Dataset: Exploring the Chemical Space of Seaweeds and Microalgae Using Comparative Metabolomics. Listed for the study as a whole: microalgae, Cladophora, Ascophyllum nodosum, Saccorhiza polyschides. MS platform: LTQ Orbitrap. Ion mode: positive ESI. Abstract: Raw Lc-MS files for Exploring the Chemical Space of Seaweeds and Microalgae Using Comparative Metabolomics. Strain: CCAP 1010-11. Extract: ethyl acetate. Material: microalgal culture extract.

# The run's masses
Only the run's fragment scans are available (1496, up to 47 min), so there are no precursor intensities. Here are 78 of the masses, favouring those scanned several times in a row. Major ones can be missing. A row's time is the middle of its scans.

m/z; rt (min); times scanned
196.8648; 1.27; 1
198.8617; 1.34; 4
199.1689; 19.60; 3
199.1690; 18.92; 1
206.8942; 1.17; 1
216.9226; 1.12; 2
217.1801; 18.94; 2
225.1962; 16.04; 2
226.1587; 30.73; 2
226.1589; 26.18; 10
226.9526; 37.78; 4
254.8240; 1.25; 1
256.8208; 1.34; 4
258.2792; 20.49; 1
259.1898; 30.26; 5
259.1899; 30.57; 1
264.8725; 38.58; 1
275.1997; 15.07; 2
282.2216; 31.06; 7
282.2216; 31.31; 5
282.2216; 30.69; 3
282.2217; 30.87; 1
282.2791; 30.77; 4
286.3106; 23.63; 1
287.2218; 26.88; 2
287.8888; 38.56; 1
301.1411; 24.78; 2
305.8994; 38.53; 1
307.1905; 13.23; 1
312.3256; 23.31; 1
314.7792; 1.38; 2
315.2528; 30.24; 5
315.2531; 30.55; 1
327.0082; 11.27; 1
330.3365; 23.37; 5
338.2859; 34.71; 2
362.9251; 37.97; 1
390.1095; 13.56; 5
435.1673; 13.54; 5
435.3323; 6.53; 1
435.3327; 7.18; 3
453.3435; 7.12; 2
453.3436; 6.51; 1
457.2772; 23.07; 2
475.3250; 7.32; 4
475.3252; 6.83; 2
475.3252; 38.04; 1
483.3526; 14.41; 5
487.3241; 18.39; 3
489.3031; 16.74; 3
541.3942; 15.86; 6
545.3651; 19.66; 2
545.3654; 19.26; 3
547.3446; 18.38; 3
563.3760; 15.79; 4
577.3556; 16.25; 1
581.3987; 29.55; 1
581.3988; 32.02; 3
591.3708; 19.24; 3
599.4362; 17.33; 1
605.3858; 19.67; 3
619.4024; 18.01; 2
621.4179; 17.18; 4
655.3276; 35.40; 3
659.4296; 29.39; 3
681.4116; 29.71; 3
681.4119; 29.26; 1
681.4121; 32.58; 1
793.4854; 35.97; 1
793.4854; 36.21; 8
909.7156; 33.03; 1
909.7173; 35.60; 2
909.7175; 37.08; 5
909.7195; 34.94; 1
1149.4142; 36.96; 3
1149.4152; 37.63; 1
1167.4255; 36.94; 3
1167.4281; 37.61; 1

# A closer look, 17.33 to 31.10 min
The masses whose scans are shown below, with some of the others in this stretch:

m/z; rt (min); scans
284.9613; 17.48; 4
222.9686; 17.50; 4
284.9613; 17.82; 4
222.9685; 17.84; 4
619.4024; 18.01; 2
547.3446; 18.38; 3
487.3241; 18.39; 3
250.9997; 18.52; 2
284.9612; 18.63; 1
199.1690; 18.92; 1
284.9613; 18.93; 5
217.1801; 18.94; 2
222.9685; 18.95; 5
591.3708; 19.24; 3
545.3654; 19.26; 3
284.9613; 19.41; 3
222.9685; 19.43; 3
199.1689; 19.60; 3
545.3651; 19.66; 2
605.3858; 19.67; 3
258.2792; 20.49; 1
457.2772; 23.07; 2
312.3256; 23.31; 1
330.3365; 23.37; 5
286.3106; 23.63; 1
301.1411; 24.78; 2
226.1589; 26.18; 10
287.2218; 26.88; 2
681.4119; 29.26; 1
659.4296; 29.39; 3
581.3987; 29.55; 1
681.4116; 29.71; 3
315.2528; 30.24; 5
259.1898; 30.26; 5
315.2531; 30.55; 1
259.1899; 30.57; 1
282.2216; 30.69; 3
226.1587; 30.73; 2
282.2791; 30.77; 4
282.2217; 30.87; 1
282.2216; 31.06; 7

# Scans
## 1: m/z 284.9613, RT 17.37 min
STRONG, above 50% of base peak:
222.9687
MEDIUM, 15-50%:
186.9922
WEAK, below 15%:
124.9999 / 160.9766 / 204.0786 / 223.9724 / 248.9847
C6H12Cl3O4P, seen as [M+H]+. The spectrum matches Tris(2-chloroethyl) phosphate, O=P(OCCCl)(OCCCl)OCCCl (MSI level 2). Compound class: Organic phosphoric acids and derivatives.
Fragment ions: 248.9847 C6H12Cl2O4P+ (loss of HCl)

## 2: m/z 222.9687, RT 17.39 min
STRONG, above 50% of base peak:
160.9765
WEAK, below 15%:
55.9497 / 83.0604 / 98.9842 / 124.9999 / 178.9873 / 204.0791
The ion is C4H10Cl2O4P+. Possibly formed in the source.

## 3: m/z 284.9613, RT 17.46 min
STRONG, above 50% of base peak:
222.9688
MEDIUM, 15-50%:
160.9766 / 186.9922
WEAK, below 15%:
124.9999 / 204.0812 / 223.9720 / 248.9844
C6H12Cl3O4P, seen as [M+H]+. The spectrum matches Tris(2-chloroethyl) phosphate, O=P(OCCCl)(OCCCl)OCCCl (MSI level 2). Belongs to Organic acids and derivatives > Organic phosphoric acids and derivatives.
Fragment ions: 248.9844 C6H12Cl2O4P+ (loss of HCl)

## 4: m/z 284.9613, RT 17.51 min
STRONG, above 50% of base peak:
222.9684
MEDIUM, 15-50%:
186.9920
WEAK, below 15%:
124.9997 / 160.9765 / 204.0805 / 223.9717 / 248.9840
C6H12Cl3O4P, seen as [M+H]+. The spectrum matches Tris(2-chloroethyl) phosphate, O=P(OCCCl)(OCCCl)OCCCl (MSI level 2).
Fragment ions: 248.9840 C6H12Cl2O4P+ (loss of HCl)

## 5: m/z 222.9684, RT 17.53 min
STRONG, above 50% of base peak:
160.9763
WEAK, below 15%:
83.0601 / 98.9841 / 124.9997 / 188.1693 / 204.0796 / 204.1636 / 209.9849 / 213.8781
The ion is C4H10Cl2O4P+. Possibly formed in the source.

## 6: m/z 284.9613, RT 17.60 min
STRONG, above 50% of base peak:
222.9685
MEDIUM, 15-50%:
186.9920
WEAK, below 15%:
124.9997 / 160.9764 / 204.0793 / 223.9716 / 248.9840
[M+H]+ of Tris(2-chloroethyl) phosphate (C6H12Cl3O4P); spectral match. O=P(OCCCl)(OCCCl)OCCCl. Belongs to Organic acids and derivatives > Organic phosphoric acids and derivatives.
Fragment ions: 248.9840 C6H12Cl2O4P+ (loss of HCl)

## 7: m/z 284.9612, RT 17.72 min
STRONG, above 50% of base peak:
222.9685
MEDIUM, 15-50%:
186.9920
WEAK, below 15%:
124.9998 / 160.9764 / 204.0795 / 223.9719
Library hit: Tris(2-chloroethyl) phosphate; C6H12Cl3O4P; [M+H]+; O=P(OCCCl)(OCCCl)OCCCl.

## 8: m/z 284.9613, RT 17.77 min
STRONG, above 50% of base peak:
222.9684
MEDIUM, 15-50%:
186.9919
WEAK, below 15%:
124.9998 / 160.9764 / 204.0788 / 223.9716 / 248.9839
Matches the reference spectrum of Tris(2-chloroethyl) phosphate. Formula C6H12Cl3O4P, ion [M+H]+, structure C(CCl)OP(=O)(OCCCl)OCCCl. Class: Organic phosphoric acids and derivatives.
Fragment ions: 248.9839 C6H12Cl2O4P+ (loss of HCl)

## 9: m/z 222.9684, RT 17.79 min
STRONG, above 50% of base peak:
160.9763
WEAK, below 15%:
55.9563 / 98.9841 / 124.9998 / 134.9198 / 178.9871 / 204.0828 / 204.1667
The ion is C4H10Cl2O4P+. Possibly formed in the source.

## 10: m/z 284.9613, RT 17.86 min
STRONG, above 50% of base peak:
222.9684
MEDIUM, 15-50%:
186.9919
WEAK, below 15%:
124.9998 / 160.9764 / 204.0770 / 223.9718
Neutral formula C6H12Cl3O4P ([M+H]+); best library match Tris(2-chloroethyl) phosphate, SMILES O=P(OCCCl)(OCCCl)OCCCl.

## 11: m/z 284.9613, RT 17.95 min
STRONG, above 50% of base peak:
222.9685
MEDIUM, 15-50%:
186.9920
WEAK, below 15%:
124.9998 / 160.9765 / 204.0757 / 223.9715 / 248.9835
[M+H]+, C6H12Cl3O4P, O=P(OCCCl)(OCCCl)OCCCl, Tris(2-chloroethyl) phosphate [level 2] A positional isomer or stereoisomer could give the same spectrum. Class: Organic acids and derivatives > Organic phosphoric acids and derivatives.
Fragment ions: 248.9835 C6H12Cl2O4P+ (loss of HCl)

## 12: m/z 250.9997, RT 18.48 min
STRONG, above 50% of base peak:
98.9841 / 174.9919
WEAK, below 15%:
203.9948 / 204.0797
The ion is C6H14Cl2O4P+. Possibly formed in the source.

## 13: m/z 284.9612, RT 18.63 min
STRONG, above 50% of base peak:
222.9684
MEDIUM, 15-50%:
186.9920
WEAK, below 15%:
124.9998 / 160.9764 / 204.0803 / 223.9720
[M+H]+, C6H12Cl3O4P, C(CCl)OP(=O)(OCCCl)OCCCl, Tris(2-chloroethyl) phosphate [level 2]

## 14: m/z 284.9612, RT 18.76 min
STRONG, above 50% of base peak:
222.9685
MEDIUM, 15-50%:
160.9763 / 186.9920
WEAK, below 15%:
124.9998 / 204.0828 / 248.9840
Putatively Tris(2-chloroethyl) phosphate (C6H12Cl3O4P, [M+H]+): O=P(OCCCl)(OCCCl)OCCCl. Compound class: Organic phosphoric acids and derivatives.
Fragment ions: 248.9840 C6H12Cl2O4P+ (loss of HCl)

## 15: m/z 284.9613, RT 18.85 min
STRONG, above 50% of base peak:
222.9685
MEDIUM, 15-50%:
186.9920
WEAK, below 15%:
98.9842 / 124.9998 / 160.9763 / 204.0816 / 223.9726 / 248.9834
Level 2: Tris(2-chloroethyl) phosphate | C6H12Cl3O4P | [M+H]+ | ClCCOP(=O)(OCCCl)OCCCl

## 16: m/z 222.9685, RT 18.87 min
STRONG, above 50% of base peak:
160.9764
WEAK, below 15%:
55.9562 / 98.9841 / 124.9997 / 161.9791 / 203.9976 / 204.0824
The ion is C4H10Cl2O4P+. Possibly formed in the source.

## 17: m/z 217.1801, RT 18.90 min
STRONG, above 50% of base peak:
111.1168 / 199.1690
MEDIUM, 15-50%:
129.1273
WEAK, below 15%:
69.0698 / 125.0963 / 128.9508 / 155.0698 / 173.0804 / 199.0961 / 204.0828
C12H25O3+; most likely C12H24O3 as [M+H]+. No structure assigned.
Possible structures for C12H24O3 [M+H]+ (probability): CC(C)C(=O)OCC(C)(C)C(O)C(C)C (0.10); 3-hydroxy-2,4,4-trimethylpentyl 2-methylpropanoate, CC(C)C(=O)OCC(C)C(O)C(C)(C)C (0.03); other (0.87)
Fragment ions: 199.1690 C12H23O2+ (loss of H2O); 129.1273 C8H17O+ (loss of C4H8O2); 111.1168 C8H15+; 69.0698 C5H9+

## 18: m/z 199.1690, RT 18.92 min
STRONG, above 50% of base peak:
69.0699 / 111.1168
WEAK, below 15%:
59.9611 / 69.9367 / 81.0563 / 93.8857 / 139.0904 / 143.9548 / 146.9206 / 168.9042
Appears at about the same time as scan 17, and the two masses fit one molecule, C12H24O3, as [M+H]+ there and [M+H-H2O]+ here. That would make the ion C12H23O2+.
Fragment ions: 111.1168 C8H15+ (loss of C4H8O2); 69.0699 C5H9+

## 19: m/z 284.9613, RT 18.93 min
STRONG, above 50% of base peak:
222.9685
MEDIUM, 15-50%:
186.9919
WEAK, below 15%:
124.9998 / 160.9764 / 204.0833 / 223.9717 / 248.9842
[M+H]+ of Tris(2-chloroethyl) phosphate (C6H12Cl3O4P); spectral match. O=P(OCCCl)(OCCCl)OCCCl.
Fragment ions: 248.9842 C6H12Cl2O4P+ (loss of HCl)

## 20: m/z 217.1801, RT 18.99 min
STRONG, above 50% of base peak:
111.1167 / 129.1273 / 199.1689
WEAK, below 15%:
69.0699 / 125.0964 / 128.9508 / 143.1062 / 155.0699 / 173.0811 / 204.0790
C12H25O3+; most likely C12H24O3 as [M+H]+. No structure assigned.
Possible structures for C12H24O3 [M+H]+ (probability): CC(C)C(=O)OCC(C)(C)C(O)C(C)C (0.10); 3-hydroxy-2,4,4-trimethylpentyl 2-methylpropanoate, CC(C)C(=O)OCC(C)C(O)C(C)(C)C (0.03); other (0.87)
Fragment ions: 199.1689 C12H23O2+ (loss of H2O); 129.1273 C8H17O+ (loss of C4H8O2); 111.1167 C8H15+; 69.0699 C5H9+

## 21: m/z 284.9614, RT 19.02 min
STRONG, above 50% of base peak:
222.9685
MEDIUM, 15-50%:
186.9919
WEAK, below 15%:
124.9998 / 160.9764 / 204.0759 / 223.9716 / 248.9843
[M+H]+ of Tris(2-chloroethyl) phosphate (C6H12Cl3O4P); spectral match. C(Cl)COP(=O)(OCCCl)OCCCl. Belongs to Organic acids and derivatives > Organic phosphoric acids and derivatives.
Fragment ions: 248.9843 C6H12Cl2O4P+ (loss of HCl)

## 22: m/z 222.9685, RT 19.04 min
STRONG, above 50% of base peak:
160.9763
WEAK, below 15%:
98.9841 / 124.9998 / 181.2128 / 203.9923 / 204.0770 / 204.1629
The ion is C4H10Cl2O4P+. Possibly formed in the source.

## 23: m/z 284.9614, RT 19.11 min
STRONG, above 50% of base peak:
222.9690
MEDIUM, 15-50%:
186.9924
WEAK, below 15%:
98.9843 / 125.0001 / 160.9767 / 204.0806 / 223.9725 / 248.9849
Putatively Tris(2-chloroethyl) phosphate (C6H12Cl3O4P, [M+H]+): O=P(OCCCl)(OCCCl)OCCCl. Compound class: Organic phosphoric acids and derivatives.
Fragment ions: 248.9849 C6H12Cl2O4P+ (loss of HCl)

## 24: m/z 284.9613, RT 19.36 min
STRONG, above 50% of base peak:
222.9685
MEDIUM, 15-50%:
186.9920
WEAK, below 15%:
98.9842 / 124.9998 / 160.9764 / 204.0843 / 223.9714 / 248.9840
[M+H]+, C6H12Cl3O4P, O=P(OCCCl)(OCCCl)OCCCl, Tris(2-chloroethyl) phosphate [level 2].
Fragment ions: 248.9840 C6H12Cl2O4P+ (loss of HCl)

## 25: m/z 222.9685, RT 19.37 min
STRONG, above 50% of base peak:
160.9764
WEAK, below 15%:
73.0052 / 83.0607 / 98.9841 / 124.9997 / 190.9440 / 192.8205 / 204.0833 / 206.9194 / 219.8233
The ion is C4H10Cl2O4P+. Possibly formed in the source.

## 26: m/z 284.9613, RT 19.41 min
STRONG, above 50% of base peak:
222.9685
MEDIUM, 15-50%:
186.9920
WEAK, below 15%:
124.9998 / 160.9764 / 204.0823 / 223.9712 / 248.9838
Level 2: Tris(2-chloroethyl) phosphate | C6H12Cl3O4P | [M+H]+ | O=P(OCCCl)(OCCCl)OCCCl. Compound class: Organic acids and derivatives / Organic phosphoric acids and derivatives.
Fragment ions: 248.9838 C6H12Cl2O4P+ (loss of HCl)

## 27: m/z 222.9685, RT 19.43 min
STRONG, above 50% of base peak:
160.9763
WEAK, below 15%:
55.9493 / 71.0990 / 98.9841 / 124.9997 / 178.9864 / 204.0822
The ion is C4H10Cl2O4P+. Possibly formed in the source.

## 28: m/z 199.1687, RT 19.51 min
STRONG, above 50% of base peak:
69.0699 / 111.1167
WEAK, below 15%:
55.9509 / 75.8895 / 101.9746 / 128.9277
The ion is C12H23O2+.
Fragment ions: 111.1167 C8H15+ (loss of C4H8O2); 69.0699 C5H9+

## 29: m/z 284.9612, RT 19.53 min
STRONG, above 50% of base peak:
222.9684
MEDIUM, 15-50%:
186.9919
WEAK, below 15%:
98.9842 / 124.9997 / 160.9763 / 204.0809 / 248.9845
[M+H]+ of Tris(2-chloroethyl) phosphate (C6H12Cl3O4P); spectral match. O=P(OCCCl)(OCCCl)OCCCl.
Fragment ions: 248.9845 C6H12Cl2O4P+ (loss of HCl)

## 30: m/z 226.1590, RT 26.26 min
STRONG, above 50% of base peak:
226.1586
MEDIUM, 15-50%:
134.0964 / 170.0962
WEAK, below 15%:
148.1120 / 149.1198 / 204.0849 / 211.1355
The ion is C16H20N+. Likely class: Benzene and substituted derivatives.
Fragment ions: 226.1586 C16H20N+ precursor; 170.0962 C12H12N+ (loss of C4H8); 149.1198 C10H15N+•; 134.0964 C9H12N+ (loss of C7H8)

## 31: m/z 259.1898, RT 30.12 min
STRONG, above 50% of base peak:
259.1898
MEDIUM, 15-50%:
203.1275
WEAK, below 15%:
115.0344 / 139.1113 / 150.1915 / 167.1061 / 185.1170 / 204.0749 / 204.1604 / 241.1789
C14H27O4+; most likely C14H26O4 as [M+H]+. No structure assigned. A better scan would help confirm this.
Possible structures for C14H26O4 [M+H]+ (probability): dibutyladipate, CCCCOC(=O)CCCCC(=O)OCCCC (0.08); Diisobutyl adipate, CC(C)COC(=O)CCCCC(=O)OCC(C)C (0.04); 10-butoxy-10-oxodecanoic acid, CCCCOC(=O)CCCCCCCCC(=O)O (in silico) (0.03); other (0.85)
Fragment ions: 259.1898 C14H27O4+ precursor; 203.1275 C10H19O4+ (loss of C4H8); 185.1170 C10H17O3+ (loss of C4H10O)

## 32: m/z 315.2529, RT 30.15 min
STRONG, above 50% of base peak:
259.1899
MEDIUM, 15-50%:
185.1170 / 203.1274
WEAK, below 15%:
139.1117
Likely Dibutyl sebacate, CCCCOC(=O)CCCCCCCCC(=O)OCCCC (C18H34O4, [M+H]+). Likely class: Fatty Acyls.
Possible structures for C18H34O4 [M+H]+ (probability): Dibutyl sebacate, CCCCOC(=O)CCCCCCCCC(=O)OCCCC (0.87); other (0.13)
Fragment ions: 259.1899 C14H27O4+ (piece *OC(=O)CCCCCCCCC(=O)OCCCC); 203.1274 C10H19O4+; 185.1170 C10H17O3+

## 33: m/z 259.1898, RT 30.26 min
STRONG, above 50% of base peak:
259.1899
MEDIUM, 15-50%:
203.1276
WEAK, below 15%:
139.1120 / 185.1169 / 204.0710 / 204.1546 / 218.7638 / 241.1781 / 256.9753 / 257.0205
C14H27O4+; most likely C14H26O4 as [M+H]+. No structure assigned. A better scan would help confirm this.
Possible structures for C14H26O4 [M+H]+ (probability): dibutyladipate, CCCCOC(=O)CCCCC(=O)OCCCC (0.07); Diisobutyl adipate, CC(C)COC(=O)CCCCC(=O)OCC(C)C (0.03); 10-butoxy-10-oxodecanoic acid, CCCCOC(=O)CCCCCCCCC(=O)O (in silico) (0.03); other (0.87)
Fragment ions: 259.1899 C14H27O4+ precursor; 203.1276 C10H19O4+ (loss of C4H8); 185.1169 C10H17O3+ (loss of C4H10O)

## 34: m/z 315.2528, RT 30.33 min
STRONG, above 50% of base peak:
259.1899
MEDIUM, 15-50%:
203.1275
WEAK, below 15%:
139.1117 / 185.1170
Likely Dibutyl sebacate, CCCCOC(=O)CCCCCCCCC(=O)OCCCC (C18H34O4, [M+H]+). Likely class: Fatty Acyls.
Possible structures for C18H34O4 [M+H]+ (probability): Dibutyl sebacate, CCCCOC(=O)CCCCCCCCC(=O)OCCCC (0.87); other (0.13)
Fragment ions: 259.1899 C14H27O4+ (piece *OC(=O)CCCCCCCCC(=O)OCCCC); 203.1275 C10H19O4+; 185.1170 C10H17O3+

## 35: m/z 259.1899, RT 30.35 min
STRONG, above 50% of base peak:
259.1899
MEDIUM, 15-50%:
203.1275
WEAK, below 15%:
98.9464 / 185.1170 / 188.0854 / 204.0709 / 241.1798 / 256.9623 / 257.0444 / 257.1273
C14H27O4+; most likely C14H26O4 as [M+H]+. No structure assigned. A better scan would help confirm this.
Possible structures for C14H26O4 [M+H]+ (probability): dibutyladipate, CCCCOC(=O)CCCCC(=O)OCCCC (0.08); Diisobutyl adipate, CC(C)COC(=O)CCCCC(=O)OCC(C)C (0.04); 10-butoxy-10-oxodecanoic acid, CCCCOC(=O)CCCCCCCCC(=O)O (in silico) (0.03); other (0.85)
Fragment ions: 259.1899 C14H27O4+ precursor; 241.1798 C14H25O3+ (loss of H2O); 203.1275 C10H19O4+ (loss of C4H8); 185.1170 C10H17O3+ (loss of C4H10O)

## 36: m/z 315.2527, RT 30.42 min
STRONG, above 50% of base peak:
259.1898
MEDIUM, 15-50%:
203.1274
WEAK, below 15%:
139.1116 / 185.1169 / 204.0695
Likely Dibutyl sebacate, CCCCOC(=O)CCCCCCCCC(=O)OCCCC (C18H34O4, [M+H]+). Likely class: Fatty Acyls.
Possible structures for C18H34O4 [M+H]+ (probability): Dibutyl sebacate, CCCCOC(=O)CCCCCCCCC(=O)OCCCC (0.87); other (0.13)
Fragment ions: 259.1898 C14H27O4+ (piece *OC(=O)CCCCCCCCC(=O)OCCCC); 203.1274 C10H19O4+; 185.1169 C10H17O3+

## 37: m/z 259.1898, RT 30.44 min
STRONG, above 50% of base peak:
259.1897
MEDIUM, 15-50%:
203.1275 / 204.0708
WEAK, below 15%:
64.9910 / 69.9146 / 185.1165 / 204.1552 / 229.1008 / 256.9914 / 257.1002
C14H27O4+; most likely C14H26O4 as [M+H]+. No structure assigned. A better scan would help confirm this.
Possible structures for C14H26O4 [M+H]+ (probability): dibutyladipate, CCCCOC(=O)CCCCC(=O)OCCCC (0.08); Diisobutyl adipate, CC(C)COC(=O)CCCCC(=O)OCC(C)C (0.04); 10-butoxy-10-oxodecanoic acid, CCCCOC(=O)CCCCCCCCC(=O)O (in silico) (0.03); other (0.85)
Fragment ions: 259.1897 C14H27O4+ precursor; 203.1275 C10H19O4+ (loss of C4H8); 185.1165 C10H17O3+ (loss of C4H10O)

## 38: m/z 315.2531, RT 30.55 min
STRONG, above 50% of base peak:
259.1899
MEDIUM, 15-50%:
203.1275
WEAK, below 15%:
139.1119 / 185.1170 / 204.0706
Likely Dibutyl sebacate, CCCCOC(=O)CCCCCCCCC(=O)OCCCC (C18H34O4, [M+H]+). Likely class: Fatty Acyls.
Possible structures for C18H34O4 [M+H]+ (probability): Dibutyl sebacate, CCCCOC(=O)CCCCCCCCC(=O)OCCCC (0.87); other (0.13)
Fragment ions: 259.1899 C14H27O4+ (piece *OC(=O)CCCCCCCCC(=O)OCCCC); 203.1275 C10H19O4+; 185.1170 C10H17O3+

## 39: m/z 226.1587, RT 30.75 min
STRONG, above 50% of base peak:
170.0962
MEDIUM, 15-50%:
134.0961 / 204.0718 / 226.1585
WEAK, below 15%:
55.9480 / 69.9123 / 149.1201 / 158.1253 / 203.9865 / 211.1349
Ion formula probably C16H20N+. Possibly formed in the source.
Fragment ions: 226.1585 C16H20N+ precursor; 170.0962 C12H12N+ (loss of C4H8); 134.0961 C9H12N+ (loss of C7H8)

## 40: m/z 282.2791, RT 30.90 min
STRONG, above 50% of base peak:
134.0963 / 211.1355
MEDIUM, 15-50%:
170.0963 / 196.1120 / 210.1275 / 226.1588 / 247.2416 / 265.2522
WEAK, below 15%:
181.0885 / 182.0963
Ion formula probably C18H36NO+.

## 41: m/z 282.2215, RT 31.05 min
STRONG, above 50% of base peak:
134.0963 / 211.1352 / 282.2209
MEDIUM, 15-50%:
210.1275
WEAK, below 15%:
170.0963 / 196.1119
Tentatively N-phenyl-4-(2,4,4-trimethylpentan-2-yl)aniline, CC(C)(C)CC(C)(C)c1ccc(Nc2ccccc2)cc1 (C20H27N, [M+H]+).
Possible structures for C20H27N [M+H]+ (probability): N-phenyl-4-(2,4,4-trimethylpentan-2-yl)aniline, CC(C)(C)CC(C)(C)c1ccc(Nc2ccccc2)cc1 (0.55); DBDPA, CC(C)(C)c1ccc(Nc2ccc(C(C)(C)C)cc2)cc1 (0.10); 4-(2-methylheptan-2-yl)-N-phenylaniline, CCCCCC(C)(C)c1ccc(Nc2ccccc2)cc1 (0.06); other (0.29)
Fragment ions: 282.2209 C20H28N+ precursor; 211.1352 C15H17N+•; 210.1275 C15H16N+ (loss of C5H12); 170.0963 C12H12N+; 134.0963 C9H12N+

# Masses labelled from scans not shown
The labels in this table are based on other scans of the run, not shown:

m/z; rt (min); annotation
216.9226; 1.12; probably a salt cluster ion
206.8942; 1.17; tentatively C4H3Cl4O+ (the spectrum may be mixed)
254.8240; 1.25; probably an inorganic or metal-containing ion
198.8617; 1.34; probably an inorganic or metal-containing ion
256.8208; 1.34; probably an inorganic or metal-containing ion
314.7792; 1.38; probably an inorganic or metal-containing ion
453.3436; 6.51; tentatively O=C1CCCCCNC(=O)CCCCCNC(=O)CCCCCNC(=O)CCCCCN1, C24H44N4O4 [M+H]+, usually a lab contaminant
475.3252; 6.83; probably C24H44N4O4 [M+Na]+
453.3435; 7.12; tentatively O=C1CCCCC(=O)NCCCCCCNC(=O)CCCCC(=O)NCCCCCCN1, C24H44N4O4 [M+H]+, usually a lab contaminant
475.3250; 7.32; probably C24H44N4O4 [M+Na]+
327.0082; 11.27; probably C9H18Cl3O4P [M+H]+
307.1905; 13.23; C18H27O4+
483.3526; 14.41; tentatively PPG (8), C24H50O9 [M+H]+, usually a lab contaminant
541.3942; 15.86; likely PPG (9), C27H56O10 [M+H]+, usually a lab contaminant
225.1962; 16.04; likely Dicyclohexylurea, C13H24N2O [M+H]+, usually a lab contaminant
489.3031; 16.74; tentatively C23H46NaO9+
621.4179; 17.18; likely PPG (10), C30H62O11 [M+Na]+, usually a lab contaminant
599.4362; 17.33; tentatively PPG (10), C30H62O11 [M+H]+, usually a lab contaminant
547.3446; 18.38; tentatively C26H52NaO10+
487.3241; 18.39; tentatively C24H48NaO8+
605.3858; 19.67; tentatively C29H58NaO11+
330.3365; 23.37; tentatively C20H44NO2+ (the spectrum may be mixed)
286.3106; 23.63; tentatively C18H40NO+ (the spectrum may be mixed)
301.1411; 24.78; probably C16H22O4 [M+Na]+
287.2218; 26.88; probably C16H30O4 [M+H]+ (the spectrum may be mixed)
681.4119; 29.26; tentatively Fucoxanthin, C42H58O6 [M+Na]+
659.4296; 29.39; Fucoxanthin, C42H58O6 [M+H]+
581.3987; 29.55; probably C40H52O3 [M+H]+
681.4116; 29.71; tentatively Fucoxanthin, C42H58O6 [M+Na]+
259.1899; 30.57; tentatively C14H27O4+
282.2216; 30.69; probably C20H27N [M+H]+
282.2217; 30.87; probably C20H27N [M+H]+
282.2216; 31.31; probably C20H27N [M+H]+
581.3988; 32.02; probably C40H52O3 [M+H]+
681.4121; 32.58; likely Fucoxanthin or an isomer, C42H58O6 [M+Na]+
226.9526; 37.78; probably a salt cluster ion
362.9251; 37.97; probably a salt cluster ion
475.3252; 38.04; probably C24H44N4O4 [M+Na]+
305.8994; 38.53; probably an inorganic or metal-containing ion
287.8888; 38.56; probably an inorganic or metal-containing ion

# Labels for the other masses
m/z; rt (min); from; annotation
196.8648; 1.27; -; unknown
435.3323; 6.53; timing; probably [M+H-H2O]+ of the molecule that gives 453.3436 (tentatively O=C1CCCCCNC(=O)CCCCCNC(=O)CCCCCNC(=O)CCCCCN1), usually a lab contaminant
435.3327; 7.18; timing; probably [M+H-H2O]+ of the molecule that gives 453.3435 (tentatively O=C1CCCCC(=O)NCCCCCCNC(=O)CCCCC(=O)NCCCCCCN1), usually a lab contaminant
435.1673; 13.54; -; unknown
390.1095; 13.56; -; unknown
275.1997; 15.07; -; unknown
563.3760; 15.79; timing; probably [M+Na]+ of the molecule that gives 541.3942 (likely PPG (9)), usually a lab contaminant
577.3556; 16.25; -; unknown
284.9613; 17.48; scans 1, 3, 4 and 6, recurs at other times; putatively Tris(2-chloroethyl) phosphate, C6H12Cl3O4P [M+H]+, usually a lab contaminant (perhaps background, or a peak's tail)
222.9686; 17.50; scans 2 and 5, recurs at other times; probably C4H10Cl2O4P+ (perhaps background, or a peak's tail)
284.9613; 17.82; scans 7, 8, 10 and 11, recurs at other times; putatively Tris(2-chloroethyl) phosphate, C6H12Cl3O4P [M+H]+, usually a lab contaminant (perhaps background, or a peak's tail)
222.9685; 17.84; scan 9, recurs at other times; probably C4H10Cl2O4P+ (perhaps background, or a peak's tail)
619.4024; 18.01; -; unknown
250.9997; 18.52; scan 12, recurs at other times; probably C6H14Cl2O4P+ (perhaps background, or a peak's tail)
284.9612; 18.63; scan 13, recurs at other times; putatively Tris(2-chloroethyl) phosphate, C6H12Cl3O4P [M+H]+, usually a lab contaminant (perhaps background, or a peak's tail)
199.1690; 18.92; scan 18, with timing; probably [M+H-H2O]+ of the molecule that gives 217.1801 (C12H24O3)
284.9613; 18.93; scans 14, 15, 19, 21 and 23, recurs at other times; putatively Tris(2-chloroethyl) phosphate, C6H12Cl3O4P [M+H]+, usually a lab contaminant (perhaps background, or a peak's tail)
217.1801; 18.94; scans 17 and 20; probably C12H24O3 [M+H]+
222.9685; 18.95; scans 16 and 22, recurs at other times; probably C4H10Cl2O4P+ (perhaps background, or a peak's tail)
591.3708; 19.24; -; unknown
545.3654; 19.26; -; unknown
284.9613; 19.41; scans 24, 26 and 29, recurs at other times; putatively Tris(2-chloroethyl) phosphate, C6H12Cl3O4P [M+H]+, usually a lab contaminant (perhaps background, or a peak's tail)
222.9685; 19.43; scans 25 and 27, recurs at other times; probably C4H10Cl2O4P+ (perhaps background, or a peak's tail)
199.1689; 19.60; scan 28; C12H23O2+
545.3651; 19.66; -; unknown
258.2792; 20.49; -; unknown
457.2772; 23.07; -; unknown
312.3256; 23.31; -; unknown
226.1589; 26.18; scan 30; C16H20N+
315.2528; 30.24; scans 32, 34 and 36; likely Dibutyl sebacate, C18H34O4 [M+H]+, usually a lab contaminant
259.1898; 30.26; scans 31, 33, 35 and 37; probably C14H26O4 [M+H]+
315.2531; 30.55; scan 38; likely Dibutyl sebacate, C18H34O4 [M+H]+, usually a lab contaminant
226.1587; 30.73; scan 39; tentatively C16H20N+
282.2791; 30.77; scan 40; tentatively C18H36NO+
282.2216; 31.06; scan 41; tentatively N-phenyl-4-(2,4,4-trimethylpentan-2-yl)aniline, C20H27N [M+H]+, usually a lab contaminant
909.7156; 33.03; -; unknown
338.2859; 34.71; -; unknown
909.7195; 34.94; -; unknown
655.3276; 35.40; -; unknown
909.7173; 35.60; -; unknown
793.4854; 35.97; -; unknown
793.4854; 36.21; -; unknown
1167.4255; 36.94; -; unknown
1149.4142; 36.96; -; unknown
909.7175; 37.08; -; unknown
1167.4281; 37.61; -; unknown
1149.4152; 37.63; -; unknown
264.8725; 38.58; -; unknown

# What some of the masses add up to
- At 6.51 min, 2 masses probably come from one molecule, tentatively O=C1CCCCCNC(=O)CCCCCNC(=O)CCCCCNC(=O)CCCCCN1 (C24H44N4O4), usually a lab contaminant: 453.3436 [M+H]+ and 435.3323 [M+H-H2O]+.
- At 7.12 min, 2 masses probably come from one molecule, tentatively O=C1CCCCC(=O)NCCCCCCNC(=O)CCCCC(=O)NCCCCCCN1 (C24H44N4O4), usually a lab contaminant: 453.3435 [M+H]+ and 435.3327 [M+H-H2O]+.
- At 15.86 min, 2 masses probably come from one molecule, likely PPG (9) (C27H56O10), usually a lab contaminant: 541.3942 [M+H]+ and 563.3760 [M+Na]+.
- At 18.94 min, 2 masses probably come from one molecule, C12H24O3: 217.1801 [M+H]+ and 199.1690 [M+H-H2O]+.